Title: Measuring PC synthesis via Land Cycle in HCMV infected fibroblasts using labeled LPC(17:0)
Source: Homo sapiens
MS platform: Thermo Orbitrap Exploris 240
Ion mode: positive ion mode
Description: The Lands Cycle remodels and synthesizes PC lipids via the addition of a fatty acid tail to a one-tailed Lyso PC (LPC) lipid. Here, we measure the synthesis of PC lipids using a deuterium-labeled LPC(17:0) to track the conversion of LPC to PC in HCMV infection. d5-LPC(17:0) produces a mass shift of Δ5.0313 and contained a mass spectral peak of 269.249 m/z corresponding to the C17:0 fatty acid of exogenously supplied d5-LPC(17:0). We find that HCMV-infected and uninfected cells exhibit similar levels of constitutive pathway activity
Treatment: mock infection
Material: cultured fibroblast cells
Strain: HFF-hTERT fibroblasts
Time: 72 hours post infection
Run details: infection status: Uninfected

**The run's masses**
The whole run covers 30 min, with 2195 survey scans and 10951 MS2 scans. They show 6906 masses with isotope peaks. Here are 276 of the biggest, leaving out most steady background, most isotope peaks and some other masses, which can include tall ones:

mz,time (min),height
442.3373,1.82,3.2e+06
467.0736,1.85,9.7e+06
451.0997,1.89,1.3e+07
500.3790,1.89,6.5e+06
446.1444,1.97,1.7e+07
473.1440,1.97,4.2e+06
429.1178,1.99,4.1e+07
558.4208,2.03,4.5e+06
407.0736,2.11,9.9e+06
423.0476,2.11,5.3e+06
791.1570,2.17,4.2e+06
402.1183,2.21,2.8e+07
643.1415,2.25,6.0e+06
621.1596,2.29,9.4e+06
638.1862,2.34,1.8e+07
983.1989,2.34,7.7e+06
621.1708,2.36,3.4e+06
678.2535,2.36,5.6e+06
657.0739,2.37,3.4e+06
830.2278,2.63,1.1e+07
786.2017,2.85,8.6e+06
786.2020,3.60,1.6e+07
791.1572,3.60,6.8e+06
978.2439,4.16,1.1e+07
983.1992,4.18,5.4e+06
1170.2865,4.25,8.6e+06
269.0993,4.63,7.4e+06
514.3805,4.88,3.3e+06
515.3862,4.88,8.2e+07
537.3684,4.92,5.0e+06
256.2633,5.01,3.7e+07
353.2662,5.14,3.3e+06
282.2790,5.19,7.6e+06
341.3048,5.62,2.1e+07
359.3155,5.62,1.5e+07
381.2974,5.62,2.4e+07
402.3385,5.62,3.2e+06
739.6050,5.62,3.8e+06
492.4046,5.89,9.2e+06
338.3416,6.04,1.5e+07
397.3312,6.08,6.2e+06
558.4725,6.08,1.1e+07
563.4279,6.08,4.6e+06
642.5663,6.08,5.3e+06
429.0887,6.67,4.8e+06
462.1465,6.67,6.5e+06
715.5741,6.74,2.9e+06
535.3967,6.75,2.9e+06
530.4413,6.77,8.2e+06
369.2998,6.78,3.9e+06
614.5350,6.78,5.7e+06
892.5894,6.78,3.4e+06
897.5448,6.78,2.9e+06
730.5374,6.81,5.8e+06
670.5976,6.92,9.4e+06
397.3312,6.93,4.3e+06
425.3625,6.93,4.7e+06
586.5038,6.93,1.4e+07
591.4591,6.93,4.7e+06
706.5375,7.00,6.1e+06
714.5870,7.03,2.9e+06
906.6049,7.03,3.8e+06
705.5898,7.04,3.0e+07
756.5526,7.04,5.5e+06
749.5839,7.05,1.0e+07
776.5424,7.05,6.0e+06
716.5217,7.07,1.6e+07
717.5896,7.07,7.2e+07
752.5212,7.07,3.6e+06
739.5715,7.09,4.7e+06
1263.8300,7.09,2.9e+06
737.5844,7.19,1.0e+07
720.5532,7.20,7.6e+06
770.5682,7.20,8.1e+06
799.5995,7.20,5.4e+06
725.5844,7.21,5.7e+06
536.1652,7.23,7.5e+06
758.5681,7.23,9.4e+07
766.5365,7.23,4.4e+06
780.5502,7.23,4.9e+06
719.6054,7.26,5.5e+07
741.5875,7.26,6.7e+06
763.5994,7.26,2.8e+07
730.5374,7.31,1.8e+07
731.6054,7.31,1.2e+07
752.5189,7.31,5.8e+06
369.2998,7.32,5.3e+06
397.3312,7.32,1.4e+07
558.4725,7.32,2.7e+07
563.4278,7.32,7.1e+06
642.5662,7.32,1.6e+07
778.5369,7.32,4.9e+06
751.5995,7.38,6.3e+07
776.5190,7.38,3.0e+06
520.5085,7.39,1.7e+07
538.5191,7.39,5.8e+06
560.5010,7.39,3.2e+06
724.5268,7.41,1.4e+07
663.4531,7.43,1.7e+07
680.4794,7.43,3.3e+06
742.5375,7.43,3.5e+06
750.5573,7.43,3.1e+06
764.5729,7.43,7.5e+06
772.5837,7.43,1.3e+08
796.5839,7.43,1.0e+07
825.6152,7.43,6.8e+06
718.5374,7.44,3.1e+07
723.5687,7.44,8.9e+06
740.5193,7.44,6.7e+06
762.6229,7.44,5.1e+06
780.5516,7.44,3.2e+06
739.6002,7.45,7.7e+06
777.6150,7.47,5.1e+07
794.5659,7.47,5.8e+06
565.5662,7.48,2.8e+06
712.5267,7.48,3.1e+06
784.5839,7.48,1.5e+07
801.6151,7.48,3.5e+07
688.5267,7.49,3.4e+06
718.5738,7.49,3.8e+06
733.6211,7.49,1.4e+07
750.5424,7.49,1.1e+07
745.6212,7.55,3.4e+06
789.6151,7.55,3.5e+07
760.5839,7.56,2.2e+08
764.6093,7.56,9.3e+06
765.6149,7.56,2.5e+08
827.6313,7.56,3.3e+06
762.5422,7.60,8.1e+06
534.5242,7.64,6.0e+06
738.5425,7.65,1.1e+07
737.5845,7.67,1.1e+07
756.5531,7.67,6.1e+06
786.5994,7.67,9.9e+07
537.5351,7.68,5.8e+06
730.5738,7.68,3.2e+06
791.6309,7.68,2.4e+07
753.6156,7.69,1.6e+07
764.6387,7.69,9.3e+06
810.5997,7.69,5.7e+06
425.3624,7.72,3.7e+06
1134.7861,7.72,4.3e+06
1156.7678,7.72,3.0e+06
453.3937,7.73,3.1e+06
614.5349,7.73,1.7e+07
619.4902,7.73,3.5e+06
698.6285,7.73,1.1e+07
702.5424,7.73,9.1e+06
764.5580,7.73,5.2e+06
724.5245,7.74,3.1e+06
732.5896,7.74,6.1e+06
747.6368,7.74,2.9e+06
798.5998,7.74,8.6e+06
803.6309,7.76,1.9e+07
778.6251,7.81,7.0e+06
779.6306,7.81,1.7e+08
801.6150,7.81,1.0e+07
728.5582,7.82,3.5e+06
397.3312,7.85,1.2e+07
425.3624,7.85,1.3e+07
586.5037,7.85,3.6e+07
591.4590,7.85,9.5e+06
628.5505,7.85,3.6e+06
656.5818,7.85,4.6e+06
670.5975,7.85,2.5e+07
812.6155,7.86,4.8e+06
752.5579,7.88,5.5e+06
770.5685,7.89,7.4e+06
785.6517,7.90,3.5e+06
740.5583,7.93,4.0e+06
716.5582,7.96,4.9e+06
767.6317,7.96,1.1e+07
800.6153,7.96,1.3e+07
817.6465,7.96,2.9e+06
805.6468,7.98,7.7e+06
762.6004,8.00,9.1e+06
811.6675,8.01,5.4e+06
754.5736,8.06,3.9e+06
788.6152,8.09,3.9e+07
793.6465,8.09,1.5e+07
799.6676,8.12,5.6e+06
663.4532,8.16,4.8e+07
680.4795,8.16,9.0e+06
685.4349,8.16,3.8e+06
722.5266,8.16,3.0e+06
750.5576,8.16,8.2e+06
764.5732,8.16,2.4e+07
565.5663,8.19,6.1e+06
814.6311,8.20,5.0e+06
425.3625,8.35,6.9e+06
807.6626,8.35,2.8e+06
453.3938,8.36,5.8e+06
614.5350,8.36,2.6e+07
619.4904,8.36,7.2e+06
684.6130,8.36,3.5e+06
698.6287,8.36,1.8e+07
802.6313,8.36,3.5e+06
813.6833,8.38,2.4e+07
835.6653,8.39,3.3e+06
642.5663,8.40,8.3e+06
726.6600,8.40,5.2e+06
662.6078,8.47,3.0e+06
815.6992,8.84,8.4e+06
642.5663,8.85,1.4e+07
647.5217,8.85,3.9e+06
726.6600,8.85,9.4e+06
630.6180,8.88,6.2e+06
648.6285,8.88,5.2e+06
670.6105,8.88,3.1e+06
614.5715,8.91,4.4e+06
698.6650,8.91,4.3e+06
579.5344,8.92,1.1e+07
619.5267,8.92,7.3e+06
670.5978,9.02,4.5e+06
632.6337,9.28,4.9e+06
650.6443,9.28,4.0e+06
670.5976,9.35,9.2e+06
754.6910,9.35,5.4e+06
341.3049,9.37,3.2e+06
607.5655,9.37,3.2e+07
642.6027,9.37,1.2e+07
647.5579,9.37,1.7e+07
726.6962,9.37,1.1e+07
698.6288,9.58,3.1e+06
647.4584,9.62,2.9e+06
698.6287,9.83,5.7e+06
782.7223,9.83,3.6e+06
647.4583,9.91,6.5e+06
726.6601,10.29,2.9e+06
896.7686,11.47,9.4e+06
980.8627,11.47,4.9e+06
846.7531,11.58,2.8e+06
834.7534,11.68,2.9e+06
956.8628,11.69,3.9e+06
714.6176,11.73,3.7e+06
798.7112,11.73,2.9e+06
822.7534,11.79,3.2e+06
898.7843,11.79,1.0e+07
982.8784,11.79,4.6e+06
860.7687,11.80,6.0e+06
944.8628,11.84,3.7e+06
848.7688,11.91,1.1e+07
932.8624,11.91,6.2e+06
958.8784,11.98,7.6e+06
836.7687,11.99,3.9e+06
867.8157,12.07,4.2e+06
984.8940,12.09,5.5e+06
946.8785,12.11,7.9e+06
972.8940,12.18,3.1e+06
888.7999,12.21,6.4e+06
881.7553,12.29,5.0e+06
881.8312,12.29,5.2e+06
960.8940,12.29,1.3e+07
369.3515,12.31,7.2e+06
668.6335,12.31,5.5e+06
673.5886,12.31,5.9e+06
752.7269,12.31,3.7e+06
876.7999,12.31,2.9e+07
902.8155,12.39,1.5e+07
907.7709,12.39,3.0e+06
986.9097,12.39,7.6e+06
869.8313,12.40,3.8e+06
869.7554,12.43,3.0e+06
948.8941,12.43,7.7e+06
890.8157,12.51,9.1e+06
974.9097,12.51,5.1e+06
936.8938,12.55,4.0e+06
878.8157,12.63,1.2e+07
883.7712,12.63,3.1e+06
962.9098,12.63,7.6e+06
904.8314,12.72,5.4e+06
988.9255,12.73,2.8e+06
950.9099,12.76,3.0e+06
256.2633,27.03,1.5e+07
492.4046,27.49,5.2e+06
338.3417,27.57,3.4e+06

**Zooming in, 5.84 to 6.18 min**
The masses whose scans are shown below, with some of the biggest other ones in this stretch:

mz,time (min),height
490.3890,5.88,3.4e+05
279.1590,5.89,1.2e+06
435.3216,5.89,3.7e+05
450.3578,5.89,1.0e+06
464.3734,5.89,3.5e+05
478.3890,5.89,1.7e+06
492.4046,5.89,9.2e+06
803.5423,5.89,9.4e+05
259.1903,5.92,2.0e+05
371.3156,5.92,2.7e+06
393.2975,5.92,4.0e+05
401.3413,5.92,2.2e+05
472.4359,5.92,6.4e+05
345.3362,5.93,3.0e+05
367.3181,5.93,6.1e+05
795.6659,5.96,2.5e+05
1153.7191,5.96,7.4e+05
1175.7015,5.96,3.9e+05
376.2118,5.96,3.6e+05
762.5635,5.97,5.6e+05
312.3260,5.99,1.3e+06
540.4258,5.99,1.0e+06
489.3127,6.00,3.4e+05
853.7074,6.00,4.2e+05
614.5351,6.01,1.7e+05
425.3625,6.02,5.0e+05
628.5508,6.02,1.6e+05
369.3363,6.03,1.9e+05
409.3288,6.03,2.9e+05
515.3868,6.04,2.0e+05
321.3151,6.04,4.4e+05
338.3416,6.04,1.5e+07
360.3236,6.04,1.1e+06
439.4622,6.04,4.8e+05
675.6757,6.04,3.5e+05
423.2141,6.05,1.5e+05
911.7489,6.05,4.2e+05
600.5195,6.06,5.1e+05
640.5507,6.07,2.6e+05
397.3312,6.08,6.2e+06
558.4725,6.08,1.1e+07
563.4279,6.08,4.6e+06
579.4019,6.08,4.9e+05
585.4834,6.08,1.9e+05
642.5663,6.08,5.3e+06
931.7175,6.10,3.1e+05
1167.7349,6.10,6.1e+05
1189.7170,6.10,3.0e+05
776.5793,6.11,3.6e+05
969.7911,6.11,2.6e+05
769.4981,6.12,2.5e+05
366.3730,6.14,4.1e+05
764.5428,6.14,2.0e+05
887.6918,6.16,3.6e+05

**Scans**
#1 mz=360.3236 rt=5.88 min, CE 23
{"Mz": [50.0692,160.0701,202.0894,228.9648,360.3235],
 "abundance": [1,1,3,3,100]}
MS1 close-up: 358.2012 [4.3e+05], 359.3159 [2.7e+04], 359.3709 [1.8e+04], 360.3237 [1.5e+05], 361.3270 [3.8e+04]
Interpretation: Ion formula C22H43NNaO+; adduct and structure open. This ion alone may not settle the call.

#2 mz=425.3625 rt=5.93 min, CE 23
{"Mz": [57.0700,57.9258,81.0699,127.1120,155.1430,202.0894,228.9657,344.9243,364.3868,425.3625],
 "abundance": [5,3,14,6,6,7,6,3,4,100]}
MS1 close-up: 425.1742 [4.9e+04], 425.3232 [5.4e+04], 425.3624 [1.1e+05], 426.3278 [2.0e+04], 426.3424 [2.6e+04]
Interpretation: Tentatively DINCH, CC(C)CCCCCCOC(=O)C1CCCCC1C(=O)OCCCCCCC(C)C (C26H48O4, [M+H]+). (p = 0.61) The spectrum may be mixed.
Ranked candidates for C26H48O4 [M+H]+: DINCH, CC(C)CCCCCCOC(=O)C1CCCCC1C(=O)OCCCCCCC(C)C (61%) | CC(C)CCCCCCCCCOC(=O)C1CCCCC1C(=O)OCCCC(C)C (4%) | CC(C)CCCCCCCCOC(=O)C1CCCCC1C(=O)OCCCCC(C)C (4%) | CC(C)CCCCCCCOC(=O)C1CCCCC1C(=O)OCCCCCC(C)C (3%) | not listed (28%)
Peak assignments: m/z 57.0700 C4H9+ | m/z 81.0699 C6H9+ | m/z 127.1120 C8H15O+ | m/z 155.1430 C10H19O+ | m/z 425.3625 C26H49O4+ (precursor)

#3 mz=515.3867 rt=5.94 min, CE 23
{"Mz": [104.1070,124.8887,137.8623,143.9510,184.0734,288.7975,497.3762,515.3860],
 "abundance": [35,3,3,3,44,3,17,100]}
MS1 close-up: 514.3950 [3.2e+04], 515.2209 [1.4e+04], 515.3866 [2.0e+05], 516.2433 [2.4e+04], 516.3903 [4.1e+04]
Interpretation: Mass differences fit H2O to 497.3762. Formula: undetermined. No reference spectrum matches.

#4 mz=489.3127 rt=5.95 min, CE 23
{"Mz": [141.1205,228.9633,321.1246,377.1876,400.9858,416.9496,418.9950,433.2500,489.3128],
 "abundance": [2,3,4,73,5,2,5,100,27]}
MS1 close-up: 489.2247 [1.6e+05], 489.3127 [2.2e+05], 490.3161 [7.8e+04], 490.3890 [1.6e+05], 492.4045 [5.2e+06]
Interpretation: Ion C29H46O4P+, likely [M+H]+ of C29H45O4P; structure open. (p = 0.89).
Ranked candidates for C29H45O4P [M+H]+: bis(2,4-ditert-butylphenyl) methyl phosphate, COP(=O)(Oc1ccc(C(C)(C)C)cc1C(C)(C)C)Oc1ccc(C(C)(C)C)cc1C(C)(C)C (28%) | not listed (72%)
Peak assignments: m/z 321.1246 C17H22O4P+ | m/z 377.1876 C21H30O4P+ | m/z 433.2500 C25H38O4P+ (C4H8 lost) | m/z 489.3128 C29H46O4P+ (precursor)

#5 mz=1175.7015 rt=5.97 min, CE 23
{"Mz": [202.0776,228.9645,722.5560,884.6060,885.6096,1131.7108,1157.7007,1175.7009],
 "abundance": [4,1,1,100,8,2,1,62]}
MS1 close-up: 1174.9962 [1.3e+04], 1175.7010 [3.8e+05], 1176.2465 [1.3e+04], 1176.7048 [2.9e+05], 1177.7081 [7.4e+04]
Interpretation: [M+Na]+ of C57H104N2O21; a weak lead is CCCCCCCCCCC=CC(O)C(COC1OC(CO)C(OC2OC(CO)C(O)C(OC3(C(=O)O)CC(O)C(NC(C)=O)C(C(O)C(O)CO)O3)C2O)C(O)C1O)NC(=O)CCCCCCCCCCCCCCCCCC or something close to it. (p = 0.52). Class: Sphingolipids.
Peak assignments: m/z 884.6060 C46H87NNaO13+ | m/z 1175.7009 C57H104N2NaO21+ (precursor)

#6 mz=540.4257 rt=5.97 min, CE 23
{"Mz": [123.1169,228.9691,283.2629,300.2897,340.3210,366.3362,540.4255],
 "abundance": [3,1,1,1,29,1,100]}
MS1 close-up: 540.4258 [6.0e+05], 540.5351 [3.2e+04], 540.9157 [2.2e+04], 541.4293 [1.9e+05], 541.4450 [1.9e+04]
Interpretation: Ion formula C31H58NO6+; adduct and structure open. (p = 0.99). Class: Fatty Acyls.
Peak assignments: m/z 123.1169 C9H15+ | m/z 340.3210 C21H42NO2+ | m/z 366.3362 C23H44NO2+ | m/z 540.4255 C31H58NO6+ (precursor)

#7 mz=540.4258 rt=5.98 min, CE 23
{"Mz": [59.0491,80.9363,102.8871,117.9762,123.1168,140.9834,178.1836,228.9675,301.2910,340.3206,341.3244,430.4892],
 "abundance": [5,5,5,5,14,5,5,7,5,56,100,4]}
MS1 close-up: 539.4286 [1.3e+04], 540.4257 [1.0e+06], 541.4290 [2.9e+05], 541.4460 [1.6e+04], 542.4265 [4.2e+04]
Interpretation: Tentative composition C31H58NO6+. A better scan would help confirm this.

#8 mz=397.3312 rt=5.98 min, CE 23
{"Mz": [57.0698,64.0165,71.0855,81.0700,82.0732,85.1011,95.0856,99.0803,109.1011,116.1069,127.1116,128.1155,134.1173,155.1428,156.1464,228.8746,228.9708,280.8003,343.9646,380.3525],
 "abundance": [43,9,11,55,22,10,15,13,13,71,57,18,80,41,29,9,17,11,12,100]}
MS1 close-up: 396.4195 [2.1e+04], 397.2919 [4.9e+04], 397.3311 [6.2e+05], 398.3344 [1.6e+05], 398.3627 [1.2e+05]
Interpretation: Tentative composition C24H45O4+. A better scan would help confirm this. Much of the strong signal is not assigned to this ion.

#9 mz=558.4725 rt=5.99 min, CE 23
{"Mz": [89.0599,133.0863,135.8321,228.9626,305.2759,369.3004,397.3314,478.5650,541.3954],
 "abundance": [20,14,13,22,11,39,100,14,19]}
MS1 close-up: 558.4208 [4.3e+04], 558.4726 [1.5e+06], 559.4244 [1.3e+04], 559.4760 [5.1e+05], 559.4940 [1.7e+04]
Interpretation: Tentative composition C32H64NO6+.
Peak assignments: m/z 369.3004 C22H41O4+ | m/z 397.3314 C24H45O4+

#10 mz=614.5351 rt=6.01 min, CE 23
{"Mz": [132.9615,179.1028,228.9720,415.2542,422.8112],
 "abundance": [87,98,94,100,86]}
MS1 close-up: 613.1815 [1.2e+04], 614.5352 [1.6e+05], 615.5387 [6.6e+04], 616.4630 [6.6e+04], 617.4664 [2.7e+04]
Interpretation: Tentative composition C36H72NO6+. Much of the strong signal is not assigned to this ion.

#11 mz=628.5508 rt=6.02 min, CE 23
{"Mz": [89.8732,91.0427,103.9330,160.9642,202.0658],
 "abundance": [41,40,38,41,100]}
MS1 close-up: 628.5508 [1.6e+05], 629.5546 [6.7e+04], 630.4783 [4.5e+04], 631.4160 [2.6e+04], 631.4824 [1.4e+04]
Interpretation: Tentative composition C37H74NO6+.

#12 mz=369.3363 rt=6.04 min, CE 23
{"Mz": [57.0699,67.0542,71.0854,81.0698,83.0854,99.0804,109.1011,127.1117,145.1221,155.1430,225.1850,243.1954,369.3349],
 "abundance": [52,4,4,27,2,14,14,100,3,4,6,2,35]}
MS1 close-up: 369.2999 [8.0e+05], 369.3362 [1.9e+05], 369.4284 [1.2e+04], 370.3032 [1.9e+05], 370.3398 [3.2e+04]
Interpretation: Ion formula C23H45O3+; adduct and structure open. (p = 0.99).
Peak assignments: m/z 57.0699 C4H9+ | m/z 67.0542 C5H7+ | m/z 81.0698 C6H9+ | m/z 99.0804 C6H11O+ | m/z 109.1011 C8H13+ | m/z 127.1117 C8H15O+ | m/z 225.1850 C14H25O2+ | m/z 369.3349 C23H45O3+ (precursor)

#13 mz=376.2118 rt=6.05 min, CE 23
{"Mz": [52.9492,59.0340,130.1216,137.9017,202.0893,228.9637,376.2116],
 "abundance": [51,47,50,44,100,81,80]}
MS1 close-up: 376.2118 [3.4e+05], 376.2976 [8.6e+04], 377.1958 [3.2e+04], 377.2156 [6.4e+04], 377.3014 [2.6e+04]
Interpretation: Tentative composition C21H30NO5+. This ion alone may not settle the call. Much of the strong signal is not assigned to this ion.

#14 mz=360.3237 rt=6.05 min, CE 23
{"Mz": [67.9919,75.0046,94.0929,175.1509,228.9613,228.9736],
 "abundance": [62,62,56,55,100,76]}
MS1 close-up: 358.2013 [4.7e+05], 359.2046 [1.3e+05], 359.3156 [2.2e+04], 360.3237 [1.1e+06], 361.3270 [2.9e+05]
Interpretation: Ion formula C22H43NNaO+; adduct and structure open. This ion alone may not settle the call. Much of the strong signal is not assigned to this ion.

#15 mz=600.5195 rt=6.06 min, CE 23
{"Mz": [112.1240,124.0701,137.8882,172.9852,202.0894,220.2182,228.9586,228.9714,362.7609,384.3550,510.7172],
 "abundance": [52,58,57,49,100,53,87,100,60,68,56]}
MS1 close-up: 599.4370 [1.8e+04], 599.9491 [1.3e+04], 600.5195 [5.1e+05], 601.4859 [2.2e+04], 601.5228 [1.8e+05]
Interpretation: Ion formula C35H70NO6+; adduct and structure open. A better scan would help confirm this. Much of the strong signal is not assigned to this ion.

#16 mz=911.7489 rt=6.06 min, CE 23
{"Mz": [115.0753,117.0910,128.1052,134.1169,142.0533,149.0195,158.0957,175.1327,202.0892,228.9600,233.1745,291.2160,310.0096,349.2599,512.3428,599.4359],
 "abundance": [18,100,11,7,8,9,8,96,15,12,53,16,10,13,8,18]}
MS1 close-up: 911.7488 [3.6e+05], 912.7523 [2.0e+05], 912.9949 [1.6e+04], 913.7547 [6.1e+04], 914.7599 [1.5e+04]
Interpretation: Formula: undetermined. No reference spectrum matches.

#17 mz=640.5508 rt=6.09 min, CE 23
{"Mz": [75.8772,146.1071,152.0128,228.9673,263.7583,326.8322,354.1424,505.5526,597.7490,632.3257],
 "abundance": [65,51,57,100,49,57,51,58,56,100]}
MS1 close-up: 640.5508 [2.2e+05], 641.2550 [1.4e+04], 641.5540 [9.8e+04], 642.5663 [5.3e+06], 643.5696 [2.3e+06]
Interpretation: Reads as inorganic or metal-containing ion. (p = 0.65)

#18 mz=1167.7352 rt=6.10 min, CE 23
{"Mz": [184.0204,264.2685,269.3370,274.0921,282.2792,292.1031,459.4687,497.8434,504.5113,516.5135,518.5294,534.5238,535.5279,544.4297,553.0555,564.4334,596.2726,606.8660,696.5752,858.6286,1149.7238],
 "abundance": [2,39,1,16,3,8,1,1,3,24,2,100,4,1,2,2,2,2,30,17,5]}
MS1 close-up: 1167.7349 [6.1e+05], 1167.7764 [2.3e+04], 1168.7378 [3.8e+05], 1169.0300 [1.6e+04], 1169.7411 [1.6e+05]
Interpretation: Ion formula C58H107N2O21+; adduct and structure open. (p = 0.98). Class: Sphingolipids.
Peak assignments: m/z 264.2685 C18H34N+ | m/z 274.0921 C11H16NO7+ | m/z 292.1031 C11H18NO8+ | m/z 516.5135 C35H66NO+ | m/z 696.5752 C41H78NO7+ | m/z 858.6286 C47H88NO12+ | m/z 1149.7238 C58H105N2O20+ (H2O lost)

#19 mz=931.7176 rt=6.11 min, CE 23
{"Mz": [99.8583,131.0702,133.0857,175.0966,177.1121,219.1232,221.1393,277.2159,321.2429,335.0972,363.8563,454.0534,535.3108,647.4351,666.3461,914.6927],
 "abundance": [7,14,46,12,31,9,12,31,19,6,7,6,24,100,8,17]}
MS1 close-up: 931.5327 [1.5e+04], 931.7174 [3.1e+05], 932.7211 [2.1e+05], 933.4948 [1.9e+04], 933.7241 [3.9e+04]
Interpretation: Mass differences fit NH3 to 914.6927. Formula: undetermined. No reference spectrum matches.

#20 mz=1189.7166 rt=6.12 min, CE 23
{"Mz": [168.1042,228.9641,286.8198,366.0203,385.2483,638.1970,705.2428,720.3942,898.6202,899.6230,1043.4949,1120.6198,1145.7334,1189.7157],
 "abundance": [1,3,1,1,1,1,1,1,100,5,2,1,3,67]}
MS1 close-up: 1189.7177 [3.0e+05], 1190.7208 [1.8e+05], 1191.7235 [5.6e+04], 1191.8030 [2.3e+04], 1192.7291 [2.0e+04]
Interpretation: Ion C58H106N2NaO21+, likely [M+Na]+ of C58H106N2O21; structure open. (p = 0.87). Class: Sphingolipids.
Ranked candidates for C58H106N2O21 [M+Na]+: GM3 d18:1/17:0, CCCCCCCCCCCCCC=CC(O)C(COC1OC(CO)C(OC2OC(CO)C(O)C(OC3(C(=O)O)CC(O)C(NC(C)=O)C(C(O)C(O)CO)O3)C2O)C(O)C1O)NC(=O)CCCCCCCCCCCCCCCC (15%) | GM3 d20:1/15:0, CCCCCCCCCCCCCCCC=CC(O)C(COC1OC(CO)C(OC2OC(CO)C(O)C(OC3(C(=O)O)CC(O)C(NC(C)=O)C(C(O)C(O)CO)O3)C2O)C(O)C1O)NC(=O)CCCCCCCCCCCCCC (4%) | CCCCCCCCCCCCC=CC(O)C(COC1OC(CO)C(OC2OC(CO)C(O)C(OC3(C(=O)O)CC(O)C(NC(C)=O)C(C(O)C(O)CO)O3)C2O)C(O)C1O)NC(=O)CCCCCCCCCCCCCCCCC (4%) | CCCCCCCCCCCCCCCCCC=CC(O)C(COC1OC(CO)C(OC2OC(CO)C(O)C(OC3(C(=O)O)CC(O)C(NC(C)=O)C(C(O)C(O)CO)O3)C2O)C(O)C1O)NC(=O)CCCCCCCCCCCC (4%) | CCCCCCCCCCCCCCCCC=CC(O)C(COC1OC(CO)C(OC2OC(CO)C(O)C(OC3(C(=O)O)CC(O)C(NC(C)=O)C(C(O)C(O)CO)O3)C2O)C(O)C1O)NC(=O)CCCCCCCCCCCCC (4%) | not listed (69%)
Peak assignments: m/z 898.6202 C47H89NNaO13+ | m/z 1189.7157 C58H106N2NaO21+ (precursor)

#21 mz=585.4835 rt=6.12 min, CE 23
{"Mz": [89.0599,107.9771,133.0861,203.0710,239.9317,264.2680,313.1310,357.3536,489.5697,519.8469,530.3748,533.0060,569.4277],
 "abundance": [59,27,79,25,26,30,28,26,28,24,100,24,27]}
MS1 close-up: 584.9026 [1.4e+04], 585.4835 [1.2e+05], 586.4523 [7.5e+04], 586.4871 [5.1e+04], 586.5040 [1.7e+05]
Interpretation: Formula: undetermined. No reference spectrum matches.

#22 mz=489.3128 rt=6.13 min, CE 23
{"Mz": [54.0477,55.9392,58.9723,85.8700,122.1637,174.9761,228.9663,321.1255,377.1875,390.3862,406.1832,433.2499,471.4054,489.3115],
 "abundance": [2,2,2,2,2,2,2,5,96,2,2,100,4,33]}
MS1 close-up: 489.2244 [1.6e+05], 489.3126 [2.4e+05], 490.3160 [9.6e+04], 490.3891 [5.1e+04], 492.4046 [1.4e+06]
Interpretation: Ion C29H46O4P+, likely [M+H]+ of C29H45O4P; structure open. (p = 0.90).
Ranked candidates for C29H45O4P [M+H]+: bis(2,4-ditert-butylphenyl) methyl phosphate, COP(=O)(Oc1ccc(C(C)(C)C)cc1C(C)(C)C)Oc1ccc(C(C)(C)C)cc1C(C)(C)C (28%) | not listed (72%)
Peak assignments: m/z 321.1255 C17H22O4P+ | m/z 377.1875 C21H30O4P+ | m/z 433.2499 C25H38O4P+ (C4H8 lost) | m/z 489.3115 C29H46O4P+ (precursor)

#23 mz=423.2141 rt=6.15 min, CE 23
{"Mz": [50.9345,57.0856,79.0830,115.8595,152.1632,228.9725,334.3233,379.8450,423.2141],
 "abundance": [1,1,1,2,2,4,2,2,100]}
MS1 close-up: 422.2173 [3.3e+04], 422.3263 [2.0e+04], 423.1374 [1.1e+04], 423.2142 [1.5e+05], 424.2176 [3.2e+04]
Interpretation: Tentative composition C24H32NaO5+. This ion alone may not settle the call.

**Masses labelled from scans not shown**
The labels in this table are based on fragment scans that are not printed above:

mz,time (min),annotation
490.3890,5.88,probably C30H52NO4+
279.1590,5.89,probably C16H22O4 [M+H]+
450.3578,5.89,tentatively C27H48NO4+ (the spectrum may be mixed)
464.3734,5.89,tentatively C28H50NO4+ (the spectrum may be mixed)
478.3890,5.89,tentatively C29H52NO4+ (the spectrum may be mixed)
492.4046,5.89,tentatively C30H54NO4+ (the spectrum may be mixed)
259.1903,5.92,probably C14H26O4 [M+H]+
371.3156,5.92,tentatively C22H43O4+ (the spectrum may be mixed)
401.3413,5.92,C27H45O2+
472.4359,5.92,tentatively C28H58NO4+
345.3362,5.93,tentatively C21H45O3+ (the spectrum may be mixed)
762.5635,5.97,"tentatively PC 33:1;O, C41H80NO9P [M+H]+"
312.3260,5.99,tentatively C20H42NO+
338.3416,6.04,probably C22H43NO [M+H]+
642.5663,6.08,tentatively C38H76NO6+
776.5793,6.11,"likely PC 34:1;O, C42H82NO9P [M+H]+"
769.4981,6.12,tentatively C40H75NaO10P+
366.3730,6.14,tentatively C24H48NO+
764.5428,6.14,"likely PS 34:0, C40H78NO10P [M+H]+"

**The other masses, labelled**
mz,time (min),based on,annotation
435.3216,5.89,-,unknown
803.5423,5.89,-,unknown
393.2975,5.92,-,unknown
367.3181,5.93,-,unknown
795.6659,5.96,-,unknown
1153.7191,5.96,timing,probably [M+H]+ of the molecule that gives 1175.7015 (C57H104N2O21)
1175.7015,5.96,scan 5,"tentatively CCCCCCCCCCC=CC(O)C(COC1OC(CO)C(OC2OC(CO)C(O)C(OC3(C(=O)O)CC(O)C(NC(C)=O)C(C(O)C(O)CO)O3)C2O)C(O)C1O)NC(=O)CCCCCCCCCCCCCCCCCC or an isomer, C57H104N2O21 [M+Na]+"
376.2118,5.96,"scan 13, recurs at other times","tentatively C21H30NO5+ (the spectrum may be mixed) (perhaps background, or a peak's tail)"
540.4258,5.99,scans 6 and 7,C31H58NO6+
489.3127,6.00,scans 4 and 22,probably C29H45O4P [M+H]+
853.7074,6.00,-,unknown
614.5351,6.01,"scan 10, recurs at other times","tentatively C36H72NO6+ (the spectrum may be mixed) (perhaps background, or a peak's tail)"
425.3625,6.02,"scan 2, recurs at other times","tentatively DINCH, C26H48O4 [M+H]+ (the spectrum may be mixed), usually a lab contaminant (perhaps background, or a peak's tail)"
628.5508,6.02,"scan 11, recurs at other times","tentatively C37H74NO6+ (perhaps background, or a peak's tail)"
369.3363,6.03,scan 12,C23H45O3+
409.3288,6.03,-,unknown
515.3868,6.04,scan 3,unknown
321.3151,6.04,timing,probably [M+H-NH3]+ of the molecule that gives 338.3416 (C22H43NO)
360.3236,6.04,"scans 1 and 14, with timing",probably [M+Na]+ of the molecule that gives 338.3416 (C22H43NO)
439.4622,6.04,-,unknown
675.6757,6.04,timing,probably [2M+H]+ of the molecule that gives 338.3416 (C22H43NO)
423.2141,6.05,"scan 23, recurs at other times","tentatively C24H32NaO5+ (perhaps background, or a peak's tail)"
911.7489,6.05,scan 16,unknown
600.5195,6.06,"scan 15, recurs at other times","probably C35H70NO6+ (the spectrum may be mixed) (perhaps background, or a peak's tail)"
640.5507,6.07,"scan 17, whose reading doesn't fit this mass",unknown
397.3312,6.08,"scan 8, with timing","C24H45O4+, probably an in-source fragment of the molecule that gives 558.4725 (tentatively C32H60O6)"
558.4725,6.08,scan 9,"tentatively C32H64NO6+, which with 563.4279, 579.4019 and 397.3312 fits [M+NH4]+ of C32H60O6"
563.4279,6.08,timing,probably [M+Na]+ of the molecule that gives 558.4725 (tentatively C32H60O6)
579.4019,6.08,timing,probably [M+K]+ of the molecule that gives 558.4725 (tentatively C32H60O6)
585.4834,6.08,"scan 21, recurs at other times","unknown (perhaps background, or a peak's tail)"
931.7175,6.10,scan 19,unknown
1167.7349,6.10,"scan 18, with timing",probably [M+H]+ of the molecule that gives 1189.7170 (C58H106N2O21)
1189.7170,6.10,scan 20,probably C58H106N2O21 [M+Na]+
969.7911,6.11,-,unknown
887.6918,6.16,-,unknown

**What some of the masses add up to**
- At 5.96 min, 2 masses probably come from one molecule, tentatively CCCCCCCCCCC=CC(O)C(COC1OC(CO)C(OC2OC(CO)C(O)C(OC3(C(=O)O)CC(O)C(NC(C)=O)C(C(O)C(O)CO)O3)C2O)C(O)C1O)NC(=O)CCCCCCCCCCCCCCCCCC or an isomer (C57H104N2O21): 1175.7015 [M+Na]+ and 1153.7191 [M+H]+.
- At 6.04 min, 4 masses probably come from one molecule, C22H43NO: 338.3416 [M+H]+, 360.3236 [M+Na]+, 675.6757 [2M+H]+ and 321.3151 [M+H-NH3]+.
- At 6.08 min, 4 masses probably come from one molecule, C32H60O6: 558.4725 [M+NH4]+, 563.4279 [M+Na]+, 579.4019 [M+K]+ and 397.3312 fragment.
- At 6.10 min, 2 masses probably come from one molecule, C58H106N2O21: 1189.7170 [M+Na]+ and 1167.7349 [M+H]+.